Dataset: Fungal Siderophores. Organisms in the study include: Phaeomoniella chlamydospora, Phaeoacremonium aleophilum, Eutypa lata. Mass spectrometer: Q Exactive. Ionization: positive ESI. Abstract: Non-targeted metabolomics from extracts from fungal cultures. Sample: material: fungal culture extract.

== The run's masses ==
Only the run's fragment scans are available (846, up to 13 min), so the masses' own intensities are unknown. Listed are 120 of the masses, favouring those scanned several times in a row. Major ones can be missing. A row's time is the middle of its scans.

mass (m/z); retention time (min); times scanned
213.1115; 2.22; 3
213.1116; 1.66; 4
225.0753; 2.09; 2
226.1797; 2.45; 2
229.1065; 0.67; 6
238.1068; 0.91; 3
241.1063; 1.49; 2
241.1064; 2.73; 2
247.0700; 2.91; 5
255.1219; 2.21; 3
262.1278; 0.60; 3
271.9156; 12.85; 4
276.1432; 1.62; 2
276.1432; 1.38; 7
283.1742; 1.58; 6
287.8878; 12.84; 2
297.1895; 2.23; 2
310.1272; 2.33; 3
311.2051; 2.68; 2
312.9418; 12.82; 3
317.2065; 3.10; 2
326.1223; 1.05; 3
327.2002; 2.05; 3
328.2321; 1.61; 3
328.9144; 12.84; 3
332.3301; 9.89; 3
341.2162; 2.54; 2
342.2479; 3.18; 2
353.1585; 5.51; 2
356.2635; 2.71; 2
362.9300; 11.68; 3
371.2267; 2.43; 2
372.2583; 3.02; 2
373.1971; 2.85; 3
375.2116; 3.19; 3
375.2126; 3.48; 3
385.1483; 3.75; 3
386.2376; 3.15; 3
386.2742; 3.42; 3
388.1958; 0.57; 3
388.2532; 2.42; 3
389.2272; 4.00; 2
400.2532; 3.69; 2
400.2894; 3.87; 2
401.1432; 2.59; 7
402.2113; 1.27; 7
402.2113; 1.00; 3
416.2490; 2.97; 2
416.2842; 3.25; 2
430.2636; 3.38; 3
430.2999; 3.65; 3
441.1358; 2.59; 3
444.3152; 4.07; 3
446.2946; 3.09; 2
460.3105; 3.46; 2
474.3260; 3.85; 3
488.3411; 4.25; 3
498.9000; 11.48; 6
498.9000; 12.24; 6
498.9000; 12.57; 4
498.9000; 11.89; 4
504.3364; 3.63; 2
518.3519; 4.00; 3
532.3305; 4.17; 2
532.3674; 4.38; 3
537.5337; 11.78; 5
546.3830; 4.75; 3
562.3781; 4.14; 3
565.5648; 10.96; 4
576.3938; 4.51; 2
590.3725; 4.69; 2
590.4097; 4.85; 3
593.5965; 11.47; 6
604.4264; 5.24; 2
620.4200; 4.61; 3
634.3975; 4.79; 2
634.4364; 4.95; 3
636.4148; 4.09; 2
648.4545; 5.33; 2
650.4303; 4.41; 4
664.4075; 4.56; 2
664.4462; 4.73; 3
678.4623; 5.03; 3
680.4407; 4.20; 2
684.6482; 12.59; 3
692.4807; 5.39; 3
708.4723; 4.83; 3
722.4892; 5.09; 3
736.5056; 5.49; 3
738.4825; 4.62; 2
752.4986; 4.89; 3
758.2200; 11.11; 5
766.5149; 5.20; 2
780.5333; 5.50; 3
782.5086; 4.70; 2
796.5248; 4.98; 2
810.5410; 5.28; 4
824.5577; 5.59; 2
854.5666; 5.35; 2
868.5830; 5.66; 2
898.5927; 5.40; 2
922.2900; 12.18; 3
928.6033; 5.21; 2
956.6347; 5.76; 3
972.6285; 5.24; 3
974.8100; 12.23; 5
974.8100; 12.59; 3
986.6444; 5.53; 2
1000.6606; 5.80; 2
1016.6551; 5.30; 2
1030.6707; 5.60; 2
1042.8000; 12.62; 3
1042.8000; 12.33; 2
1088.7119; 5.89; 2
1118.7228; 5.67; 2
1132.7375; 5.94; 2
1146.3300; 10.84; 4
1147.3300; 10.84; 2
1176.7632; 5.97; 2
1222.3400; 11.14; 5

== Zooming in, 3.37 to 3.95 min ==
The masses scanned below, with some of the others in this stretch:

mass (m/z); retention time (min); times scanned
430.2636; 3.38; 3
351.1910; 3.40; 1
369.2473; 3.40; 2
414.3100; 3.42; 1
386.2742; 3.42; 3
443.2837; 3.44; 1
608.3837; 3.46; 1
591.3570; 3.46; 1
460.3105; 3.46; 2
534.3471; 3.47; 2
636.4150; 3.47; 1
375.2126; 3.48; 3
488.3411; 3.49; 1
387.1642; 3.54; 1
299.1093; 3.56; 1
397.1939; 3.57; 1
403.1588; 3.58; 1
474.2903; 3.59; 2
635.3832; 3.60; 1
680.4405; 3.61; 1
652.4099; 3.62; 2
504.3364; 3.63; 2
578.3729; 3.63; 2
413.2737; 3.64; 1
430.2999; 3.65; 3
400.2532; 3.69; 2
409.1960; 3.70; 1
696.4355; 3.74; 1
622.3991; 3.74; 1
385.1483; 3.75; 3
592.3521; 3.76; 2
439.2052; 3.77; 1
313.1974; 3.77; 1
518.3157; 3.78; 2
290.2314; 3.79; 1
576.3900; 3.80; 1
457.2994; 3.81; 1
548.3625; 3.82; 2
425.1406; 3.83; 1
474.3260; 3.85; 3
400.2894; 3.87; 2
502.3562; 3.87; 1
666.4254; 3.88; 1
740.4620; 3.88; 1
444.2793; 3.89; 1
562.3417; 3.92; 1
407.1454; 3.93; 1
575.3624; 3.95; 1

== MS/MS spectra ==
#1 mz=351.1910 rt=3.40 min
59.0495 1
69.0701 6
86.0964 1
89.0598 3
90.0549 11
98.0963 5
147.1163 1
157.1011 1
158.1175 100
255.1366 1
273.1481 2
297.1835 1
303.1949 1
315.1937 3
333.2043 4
Small ions: 158.1175 C8H16NO2+, 98.0963 C6H12N+, 90.0549 C3H8NO2+, 69.0701 C5H9+. Formula candidates: C18H27N2O5+, score 0.49. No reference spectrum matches.

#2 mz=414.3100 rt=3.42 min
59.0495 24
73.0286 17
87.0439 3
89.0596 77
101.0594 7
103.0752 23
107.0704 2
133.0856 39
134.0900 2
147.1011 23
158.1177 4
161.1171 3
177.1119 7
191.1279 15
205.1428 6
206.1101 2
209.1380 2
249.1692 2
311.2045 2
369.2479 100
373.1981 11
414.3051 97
Small ions: 147.1011 C7H15O3+, 103.0752 C5H11O2+, 101.0594 C5H9O2+, 89.0596 C4H9O2+, 73.0286 C3H5O2+. No confident formula. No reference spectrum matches.

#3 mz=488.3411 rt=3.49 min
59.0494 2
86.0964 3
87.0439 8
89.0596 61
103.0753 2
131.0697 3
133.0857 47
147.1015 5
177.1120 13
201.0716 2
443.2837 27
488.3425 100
Likely formula C22H46O10 ([M+NH4]+, ion C22H50NO10+). Class: Organooxygen compounds.
Peak formulas, by exact mass: 488.3425 C22H50NO10+ precursor; 443.2837 C20H43O10+ (C2H7N lost); 147.1015 C7H15O3+; 131.0697 C6H11O3+; 89.0596 C4H9O2+; 87.0439 C4H7O2+

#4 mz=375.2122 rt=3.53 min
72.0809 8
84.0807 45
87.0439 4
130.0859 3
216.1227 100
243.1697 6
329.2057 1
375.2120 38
Formula candidates: C17H31N2O7+, score 0.84. If right, neutral C17H30N2O7, [M+H]+. Assuming C17H31N2O7+: peaks explained: 243.1697 C12H23N2O3+, 216.1227 C10H18NO4+, 87.0439 C4H7O2+, 84.0807 C5H10N+, 72.0809 C4H10N+. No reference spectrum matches.

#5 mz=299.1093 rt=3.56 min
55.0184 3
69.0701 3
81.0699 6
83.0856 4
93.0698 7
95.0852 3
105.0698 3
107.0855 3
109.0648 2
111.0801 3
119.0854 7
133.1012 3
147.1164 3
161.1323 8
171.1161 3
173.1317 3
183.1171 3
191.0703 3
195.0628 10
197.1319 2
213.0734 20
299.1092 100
Tentatively 3R-[3R-(3R-Hydroxybutyryloxy)-butyryloxy)buteric acid, CC(O)CC(=O)OC(C)CC(=O)OC(C)CC(=O)O (C12H20O7, [M+Na]+). A better scan would help confirm this.
Peak formulas, by exact mass: 299.1092 C12H20NaO7+ precursor; 213.0734 C8H14NaO5+ (C4H6O2 lost); 195.0628 C8H12NaO4+ (C4H8O3 lost); 191.0703 C11H11O3+; 147.1164 C11H15+; 119.0854 C9H11+; 111.0801 C7H11O+ (C5H9NaO6 lost); 109.0648 C7H9O+ (C5H11NaO6 lost); 107.0855 C8H11+ (C4H9NaO7 lost); 105.0698 C8H9+; 95.0852 C7H11+; 93.0698 C7H9+; 83.0856 C6H11+; 81.0699 C6H9+; 69.0701 C5H9+; 55.0184 C3H3O+
Ranked candidates for C12H20O7 [M+Na]+: 3R-[3R-(3R-Hydroxybutyryloxy)-butyryloxy)buteric acid, CC(O)CC(=O)OC(C)CC(=O)OC(C)CC(=O)O, p=64%; other, p=36%

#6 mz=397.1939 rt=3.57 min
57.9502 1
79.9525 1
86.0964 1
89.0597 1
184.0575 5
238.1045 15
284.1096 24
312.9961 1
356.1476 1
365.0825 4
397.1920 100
Formula candidates: C17H30N2NaO7+, score 0.26. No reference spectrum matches.

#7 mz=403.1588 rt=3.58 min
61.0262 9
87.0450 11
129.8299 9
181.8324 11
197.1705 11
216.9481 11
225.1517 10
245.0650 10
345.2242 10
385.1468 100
Best ion formula, uncertain: C18H27O10+. This ion alone may not settle the call.

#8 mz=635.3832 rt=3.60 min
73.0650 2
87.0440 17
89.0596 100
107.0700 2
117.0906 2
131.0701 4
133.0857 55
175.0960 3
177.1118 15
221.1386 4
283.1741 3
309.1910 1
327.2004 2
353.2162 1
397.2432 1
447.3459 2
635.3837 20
[M+H]+ of C28H58O15, probably HO-PEG14-OH, OCCOCCOCCOCCOCCOCCOCCOCCOCCOCCOCCOCCOCCOCCO. Class: Organooxygen compounds.
Peak formulas, by exact mass: 635.3837 C28H59O15+ precursor; 131.0701 C6H11O3+; 89.0596 C4H9O2+ (piece *CCOCCO); 87.0440 C4H7O2+
Ranked candidates for C28H58O15 [M+H]+: HO-PEG14-OH, OCCOCCOCCOCCOCCOCCOCCOCCOCCOCCOCCOCCOCCOCCO, p=83%; other, p=17%

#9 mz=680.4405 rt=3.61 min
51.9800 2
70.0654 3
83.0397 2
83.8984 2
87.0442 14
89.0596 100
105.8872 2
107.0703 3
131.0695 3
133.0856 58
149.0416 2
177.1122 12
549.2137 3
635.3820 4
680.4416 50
Likely formula C30H62O15 ([M+NH4]+, ion C30H66NO15+). Class: Organooxygen compounds.
Peak formulas, by exact mass: 680.4416 C30H66NO15+ precursor; 89.0596 C4H9O2+; 87.0442 C4H7O2+
Ranked candidates for C30H62O15 [M+NH4]+: CCOCCOCCOCCOCCOCCOCCOCCOCCOCCOCCOCCOCCOCCOCCO, p=43%; OCCOCCOCCOCCOCCOCCOCCCCOCCOCCOCCOCCOCCOCCOCCO, p=17%; other, p=40%

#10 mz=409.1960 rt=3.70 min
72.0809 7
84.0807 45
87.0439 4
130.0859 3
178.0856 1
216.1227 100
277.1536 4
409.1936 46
Best ion formula, uncertain: C20H29N2O7+.
Peak formulas, by exact mass: 409.1936 C20H29N2O7+ precursor; 277.1536 C15H21N2O3+ (C5H8O4 lost); 216.1227 C10H18NO4+ (C10H11NO3 lost); 84.0807 C5H10N+; 72.0809 C4H10N+

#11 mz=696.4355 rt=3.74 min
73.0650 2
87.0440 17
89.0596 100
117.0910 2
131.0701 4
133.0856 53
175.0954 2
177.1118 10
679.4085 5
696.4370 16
[M+NH4]+ of C30H62O16, probably HO-PEG15-OH, OCCOCCOCCOCCOCCOCCOCCOCCOCCOCCOCCOCCOCCOCCOCCO. Class: Organooxygen compounds.
Peak formulas, by exact mass: 696.4370 C30H66NO16+ precursor; 679.4085 C30H63O16+ (NH3 lost); 89.0596 C4H9O2+ (piece *CCOCCO); 87.0440 C4H7O2+
Ranked candidates for C30H62O16 [M+NH4]+: HO-PEG15-OH, OCCOCCOCCOCCOCCOCCOCCOCCOCCOCCOCCOCCOCCOCCOCCO, p=89%; other, p=11%

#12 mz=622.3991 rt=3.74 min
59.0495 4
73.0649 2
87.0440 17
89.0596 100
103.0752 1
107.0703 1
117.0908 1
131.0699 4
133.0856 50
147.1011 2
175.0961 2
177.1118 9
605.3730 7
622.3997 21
Likely formula C27H56O14 ([M+NH4]+, ion C27H60NO14+). Class: Organooxygen compounds.
Peak formulas, by exact mass: 622.3997 C27H60NO14+ precursor; 605.3730 C27H57O14+ (NH3 lost); 89.0596 C4H9O2+; 87.0440 C4H7O2+

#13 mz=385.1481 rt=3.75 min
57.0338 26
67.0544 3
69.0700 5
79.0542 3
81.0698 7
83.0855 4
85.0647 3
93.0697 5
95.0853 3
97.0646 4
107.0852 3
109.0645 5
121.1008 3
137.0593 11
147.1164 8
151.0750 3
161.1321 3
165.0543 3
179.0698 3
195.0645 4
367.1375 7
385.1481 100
Ion formula C18H25O9+; adduct and structure open.
Peak formulas, by exact mass: 385.1481 C18H25O9+ precursor; 367.1375 C18H23O8+ (H2O lost); 195.0645 C10H11O4+ (C8H14O5 lost); 179.0698 C10H11O3+; 165.0543 C9H9O3+; 161.1321 C12H17+; 151.0750 C9H11O2+; 147.1164 C11H15+; 137.0593 C8H9O2+; 121.1008 C9H13+; 109.0645 C7H9O+; 107.0852 C8H11+; 97.0646 C6H9O+; 95.0853 C7H11+; 93.0697 C7H9+; 85.0647 C5H9O+; 83.0855 C6H11+; 81.0698 C6H9+; 79.0542 C6H7+; 69.0700 C5H9+; 67.0544 C5H7+; 57.0338 C3H5O+

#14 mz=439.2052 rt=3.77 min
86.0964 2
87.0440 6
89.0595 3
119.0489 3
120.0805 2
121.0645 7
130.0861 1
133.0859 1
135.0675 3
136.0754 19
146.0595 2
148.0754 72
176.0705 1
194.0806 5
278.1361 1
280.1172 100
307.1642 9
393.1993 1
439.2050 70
Small ions: 136.0754 C8H10NO+, 121.0645 C8H9O+, 87.0440 C4H7O2+. Formula candidates: C21H31N2O8+, score 0.38. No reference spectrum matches.

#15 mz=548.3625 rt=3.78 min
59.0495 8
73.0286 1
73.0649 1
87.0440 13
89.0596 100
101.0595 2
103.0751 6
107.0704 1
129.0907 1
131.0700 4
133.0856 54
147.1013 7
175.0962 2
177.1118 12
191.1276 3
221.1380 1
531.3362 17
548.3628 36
Likely formula C24H50O12 ([M+NH4]+, ion C24H54NO12+). Class: Organooxygen compounds.
Peak formulas, by exact mass: 548.3628 C24H54NO12+ precursor; 531.3362 C24H51O12+ (NH3 lost); 147.1013 C7H15O3+; 103.0751 C5H11O2+; 89.0596 C4H9O2+; 87.0440 C4H7O2+; 59.0495 C3H7O+
Ranked candidates for C24H50O12 [M+NH4]+: CCOCCOCCOCCOCCOCCOCCOCCOCCOCCOCCOCCO (in silico), p=13%; other, p=87%

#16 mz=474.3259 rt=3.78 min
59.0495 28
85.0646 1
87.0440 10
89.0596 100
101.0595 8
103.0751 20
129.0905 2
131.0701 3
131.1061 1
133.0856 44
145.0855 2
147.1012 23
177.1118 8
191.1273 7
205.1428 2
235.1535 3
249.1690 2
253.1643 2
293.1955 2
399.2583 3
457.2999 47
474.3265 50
Likely formula C21H44O10 ([M+NH4]+, ion C21H48NO10+). Class: Organooxygen compounds.
Peak formulas, by exact mass: 474.3265 C21H48NO10+ precursor; 457.2999 C21H45O10+ (NH3 lost); 191.1273 C9H19O4+; 147.1012 C7H15O3+; 103.0751 C5H11O2+; 101.0595 C5H9O2+; 89.0596 C4H9O2+; 87.0440 C4H7O2+; 59.0495 C3H7O+
Ranked candidates for C21H44O10 [M+NH4]+: CCOCCOCCOCCOCCOCCOCCOCCOCCOCCOC, p=12%; other, p=88%

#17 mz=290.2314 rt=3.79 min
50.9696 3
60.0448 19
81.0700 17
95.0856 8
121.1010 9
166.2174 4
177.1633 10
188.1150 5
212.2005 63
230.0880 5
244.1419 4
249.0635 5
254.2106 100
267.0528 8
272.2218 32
Likely formula C15H31NO4 ([M+H]+, ion C15H32NO4+).
Peak formulas, by exact mass: 272.2218 C15H30NO3+ (H2O lost); 254.2106 C15H28NO2+ (2 H2O lost); 212.2005 C13H26NO+ (C2H6O3 lost); 177.1633 C13H21+; 121.1010 C9H13+; 95.0856 C7H11+; 81.0700 C6H9+; 60.0448 C2H6NO+

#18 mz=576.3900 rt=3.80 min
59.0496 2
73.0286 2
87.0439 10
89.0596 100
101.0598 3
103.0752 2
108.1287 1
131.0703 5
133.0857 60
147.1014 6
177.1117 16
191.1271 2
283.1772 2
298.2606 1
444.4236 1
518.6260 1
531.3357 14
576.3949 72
Small ions: 147.1014 C7H15O3+, 131.0703 C6H11O3+, 89.0596 C4H9O2+, 87.0439 C4H7O2+. No confident formula. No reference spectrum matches.

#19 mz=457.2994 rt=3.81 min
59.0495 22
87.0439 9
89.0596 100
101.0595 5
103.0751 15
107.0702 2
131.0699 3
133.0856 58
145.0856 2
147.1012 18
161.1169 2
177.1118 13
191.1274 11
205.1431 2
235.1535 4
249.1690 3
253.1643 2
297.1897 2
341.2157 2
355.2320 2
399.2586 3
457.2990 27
Elutes with scan 16, and together they fit one molecule, C21H44O10, as [M+NH4]+ there and [M+H]+ here. So this ion is probably C21H45O10+.
Peak formulas, by exact mass: 457.2990 C21H45O10+ precursor; 191.1274 C9H19O4+; 147.1012 C7H15O3+; 103.0751 C5H11O2+; 101.0595 C5H9O2+; 89.0596 C4H9O2+; 87.0439 C4H7O2+; 59.0495 C3H7O+

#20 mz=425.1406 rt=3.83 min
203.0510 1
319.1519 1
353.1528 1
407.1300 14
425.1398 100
Ion formula C18H26NaO10+; adduct and structure open.
Peak formulas, by exact mass: 425.1398 C18H26NaO10+ precursor; 407.1300 C18H24NaO9+ (H2O lost); 319.1519 C16H24NaO5+ (C2H2O5 lost)

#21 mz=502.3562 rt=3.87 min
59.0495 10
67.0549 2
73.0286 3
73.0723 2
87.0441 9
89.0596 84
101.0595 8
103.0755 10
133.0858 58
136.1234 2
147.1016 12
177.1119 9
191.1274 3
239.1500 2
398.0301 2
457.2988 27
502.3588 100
Likely formula C23H48O10 ([M+NH4]+, ion C23H52NO10+). Class: Organooxygen compounds.
Peak formulas, by exact mass: 502.3588 C23H52NO10+ precursor; 457.2988 C21H45O10+ (C2H7N lost); 147.1016 C7H15O3+; 103.0755 C5H11O2+; 101.0595 C5H9O2+; 89.0596 C4H9O2+; 87.0441 C4H7O2+; 73.0286 C3H5O2+; 59.0495 C3H7O+

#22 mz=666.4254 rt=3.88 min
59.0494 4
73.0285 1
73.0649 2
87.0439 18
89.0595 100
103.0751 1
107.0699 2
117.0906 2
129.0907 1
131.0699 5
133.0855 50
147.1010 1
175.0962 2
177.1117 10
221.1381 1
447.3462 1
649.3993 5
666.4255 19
Likely formula C29H60O15 ([M+NH4]+, ion C29H64NO15+). Class: Organooxygen compounds.
Peak formulas, by exact mass: 666.4255 C29H64NO15+ precursor; 649.3993 C29H61O15+ (NH3 lost); 131.0699 C6H11O3+; 89.0595 C4H9O2+; 87.0439 C4H7O2+
Ranked candidates for C29H60O15 [M+NH4]+: COCCOCCOCCOCCOCCOCCOCCOCCOCCOCCOCCOCCOCCOCCO, p=16%; OCCOCCOCCOCCOCCOCCOCCCOCCOCCOCCOCCOCCOCCOCCO (in silico), p=6%; other, p=78%

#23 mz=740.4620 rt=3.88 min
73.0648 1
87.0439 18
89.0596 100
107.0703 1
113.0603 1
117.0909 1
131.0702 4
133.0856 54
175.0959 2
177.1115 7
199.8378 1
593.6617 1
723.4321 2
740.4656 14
[M+NH4]+ of C32H66O17, probably HO-PEG16-OH, OCCOCCOCCOCCOCCOCCOCCOCCOCCOCCOCCOCCOCCOCCOCCOCCO. Class: Organooxygen compounds.
Peak formulas, by exact mass: 740.4656 C32H70NO17+ precursor; 89.0596 C4H9O2+ (piece *CCOCCO); 87.0439 C4H7O2+
Ranked candidates for C32H66O17 [M+NH4]+: HO-PEG16-OH, OCCOCCOCCOCCOCCOCCOCCOCCOCCOCCOCCOCCOCCOCCOCCOCCO, p=84%; other, p=16%

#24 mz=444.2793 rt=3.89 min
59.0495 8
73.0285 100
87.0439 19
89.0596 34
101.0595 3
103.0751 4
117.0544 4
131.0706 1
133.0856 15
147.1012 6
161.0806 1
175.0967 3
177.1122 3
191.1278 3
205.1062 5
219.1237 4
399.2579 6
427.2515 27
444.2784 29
Best ion formula, uncertain: C19H42NO10+.
Peak formulas, by exact mass: 444.2784 C19H42NO10+ precursor; 399.2579 C18H39O9+ (CH3NO lost); 205.1062 C9H17O5+; 147.1012 C7H15O3+; 117.0544 C5H9O3+; 103.0751 C5H11O2+; 89.0596 C4H9O2+; 87.0439 C4H7O2+; 73.0285 C3H5O2+; 59.0495 C3H7O+

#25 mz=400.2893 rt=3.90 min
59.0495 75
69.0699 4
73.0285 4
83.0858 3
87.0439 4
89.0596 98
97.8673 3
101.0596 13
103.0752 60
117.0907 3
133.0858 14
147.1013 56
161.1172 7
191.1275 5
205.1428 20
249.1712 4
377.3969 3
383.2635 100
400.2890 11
Likely formula C18H38O8 ([M+NH4]+, ion C18H42NO8+). Class: Organooxygen compounds.
Peak formulas, by exact mass: 400.2890 C18H42NO8+ precursor; 383.2635 C18H39O8+ (NH3 lost); 205.1428 C10H21O4+; 191.1275 C9H19O4+; 161.1172 C8H17O3+; 147.1013 C7H15O3+; 103.0752 C5H11O2+; 101.0596 C5H9O2+; 89.0596 C4H9O2+; 87.0439 C4H7O2+; 59.0495 C3H7O+

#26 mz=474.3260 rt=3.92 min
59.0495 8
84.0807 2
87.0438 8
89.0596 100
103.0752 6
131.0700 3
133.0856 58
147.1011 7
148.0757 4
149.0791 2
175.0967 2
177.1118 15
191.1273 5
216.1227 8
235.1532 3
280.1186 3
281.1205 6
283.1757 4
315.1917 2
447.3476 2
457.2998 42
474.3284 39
Likely formula C21H44O10 ([M+NH4]+, ion C21H48NO10+). Class: Organooxygen compounds.
Peak formulas, by exact mass: 474.3284 C21H48NO10+ precursor; 457.2998 C21H45O10+ (NH3 lost); 216.1227 C10H18NO4+; 191.1273 C9H19O4+; 147.1011 C7H15O3+; 103.0752 C5H11O2+; 89.0596 C4H9O2+; 87.0438 C4H7O2+; 59.0495 C3H7O+
Ranked candidates for C21H44O10 [M+NH4]+: CCOCCOCCOCCOCCOCCOCCOCCOCCOCCOC, p=12%; other, p=88%

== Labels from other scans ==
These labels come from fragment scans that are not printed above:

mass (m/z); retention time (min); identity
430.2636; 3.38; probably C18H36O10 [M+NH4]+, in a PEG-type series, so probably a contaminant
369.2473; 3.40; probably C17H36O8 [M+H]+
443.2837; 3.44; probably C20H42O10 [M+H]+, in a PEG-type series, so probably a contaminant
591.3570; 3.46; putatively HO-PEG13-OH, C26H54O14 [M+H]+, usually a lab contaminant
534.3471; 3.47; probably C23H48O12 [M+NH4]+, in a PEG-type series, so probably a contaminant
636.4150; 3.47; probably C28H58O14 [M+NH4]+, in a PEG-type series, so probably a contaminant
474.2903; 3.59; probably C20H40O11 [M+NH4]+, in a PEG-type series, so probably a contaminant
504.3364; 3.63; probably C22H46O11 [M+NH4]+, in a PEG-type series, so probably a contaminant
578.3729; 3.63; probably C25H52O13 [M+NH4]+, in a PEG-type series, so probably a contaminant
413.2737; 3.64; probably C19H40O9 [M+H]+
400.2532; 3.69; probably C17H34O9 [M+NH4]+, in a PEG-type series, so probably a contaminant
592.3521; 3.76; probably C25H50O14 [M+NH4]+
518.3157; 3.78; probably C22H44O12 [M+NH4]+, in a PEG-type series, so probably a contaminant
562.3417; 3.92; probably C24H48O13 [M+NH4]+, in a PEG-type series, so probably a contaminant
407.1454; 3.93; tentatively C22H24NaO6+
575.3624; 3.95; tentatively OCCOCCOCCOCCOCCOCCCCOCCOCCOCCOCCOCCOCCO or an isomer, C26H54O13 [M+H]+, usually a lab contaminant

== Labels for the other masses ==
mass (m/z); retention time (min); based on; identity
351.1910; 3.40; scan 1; unknown
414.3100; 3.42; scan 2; unknown
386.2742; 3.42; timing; probably [M+NH4]+ of the molecule that gives 369.2473 (C17H36O8)
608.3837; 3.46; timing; probably [M+NH4]+ of the molecule that gives 591.3570 (putatively HO-PEG13-OH), usually a lab contaminant
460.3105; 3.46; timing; probably [M+NH4]+ of the molecule that gives 443.2837 (C20H42O10), in a PEG-type series, so probably a contaminant
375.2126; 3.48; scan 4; unknown
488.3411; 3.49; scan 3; probably C22H46O10 [M+NH4]+
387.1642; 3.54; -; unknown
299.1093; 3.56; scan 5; tentatively 3R-[3R-(3R-Hydroxybutyryloxy)-butyryloxy)buteric acid, C12H20O7 [M+Na]+
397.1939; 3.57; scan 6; unknown
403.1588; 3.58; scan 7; tentatively C18H27O10+
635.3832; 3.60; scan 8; likely HO-PEG14-OH, C28H58O15 [M+H]+, usually a lab contaminant
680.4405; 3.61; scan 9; probably C30H62O15 [M+NH4]+, in a PEG-type series, so probably a contaminant
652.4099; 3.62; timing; probably [M+NH4]+ of the molecule that gives 635.3832 (likely HO-PEG14-OH), usually a lab contaminant
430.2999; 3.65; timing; probably [M+NH4]+ of the molecule that gives 413.2737 (C19H40O9)
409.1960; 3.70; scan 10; tentatively C20H29N2O7+
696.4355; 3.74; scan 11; likely HO-PEG15-OH, C30H62O16 [M+NH4]+, usually a lab contaminant
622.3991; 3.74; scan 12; probably C27H56O14 [M+NH4]+, in a PEG-type series, so probably a contaminant
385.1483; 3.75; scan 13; C18H25O9+
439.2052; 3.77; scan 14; unknown
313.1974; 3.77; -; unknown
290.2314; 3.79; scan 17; probably C15H31NO4 [M+H]+
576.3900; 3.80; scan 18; unknown
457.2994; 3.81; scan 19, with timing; probably [M+H]+ of the molecule that gives 474.3260 (C21H44O10), in a PEG-type series, so probably a contaminant
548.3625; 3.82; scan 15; probably C24H50O12 [M+NH4]+, in a PEG-type series, so probably a contaminant
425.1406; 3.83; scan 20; C18H26NaO10+
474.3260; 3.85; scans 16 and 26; probably C21H44O10 [M+NH4]+, in a PEG-type series, so probably a contaminant
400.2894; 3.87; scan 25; probably C18H38O8 [M+NH4]+, in a PEG-type series, so probably a contaminant
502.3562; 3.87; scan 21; probably C23H48O10 [M+NH4]+
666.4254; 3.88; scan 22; probably C29H60O15 [M+NH4]+, in a PEG-type series, so probably a contaminant
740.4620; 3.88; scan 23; likely HO-PEG16-OH, C32H66O17 [M+NH4]+, usually a lab contaminant
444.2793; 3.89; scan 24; tentatively C19H42NO10+, in a PEG-type series, so probably a contaminant

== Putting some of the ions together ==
- At 3.40 min, 2 masses probably come from one molecule, C17H36O8: 369.2473 [M+H]+ and 386.2742 [M+NH4]+.
- At 3.44 min, 2 masses probably come from one molecule, C20H42O10, in a PEG-type series, so probably a contaminant: 443.2837 [M+H]+ and 460.3105 [M+NH4]+.
- At 3.46 min, 2 masses probably come from one molecule, putatively HO-PEG13-OH (C26H54O14), usually a lab contaminant: 591.3570 [M+H]+ and 608.3837 [M+NH4]+.
- At 3.60 min, 2 masses probably come from one molecule, likely HO-PEG14-OH (C28H58O15), usually a lab contaminant: 635.3832 [M+H]+ and 652.4099 [M+NH4]+.
- At 3.64 min, 2 masses probably come from one molecule, C19H40O9: 413.2737 [M+H]+ and 430.2999 [M+NH4]+.
- At 3.85 min, 2 masses probably come from one molecule, C21H44O10, in a PEG-type series, so probably a contaminant: 474.3260 [M+NH4]+ and 457.2994 [M+H]+.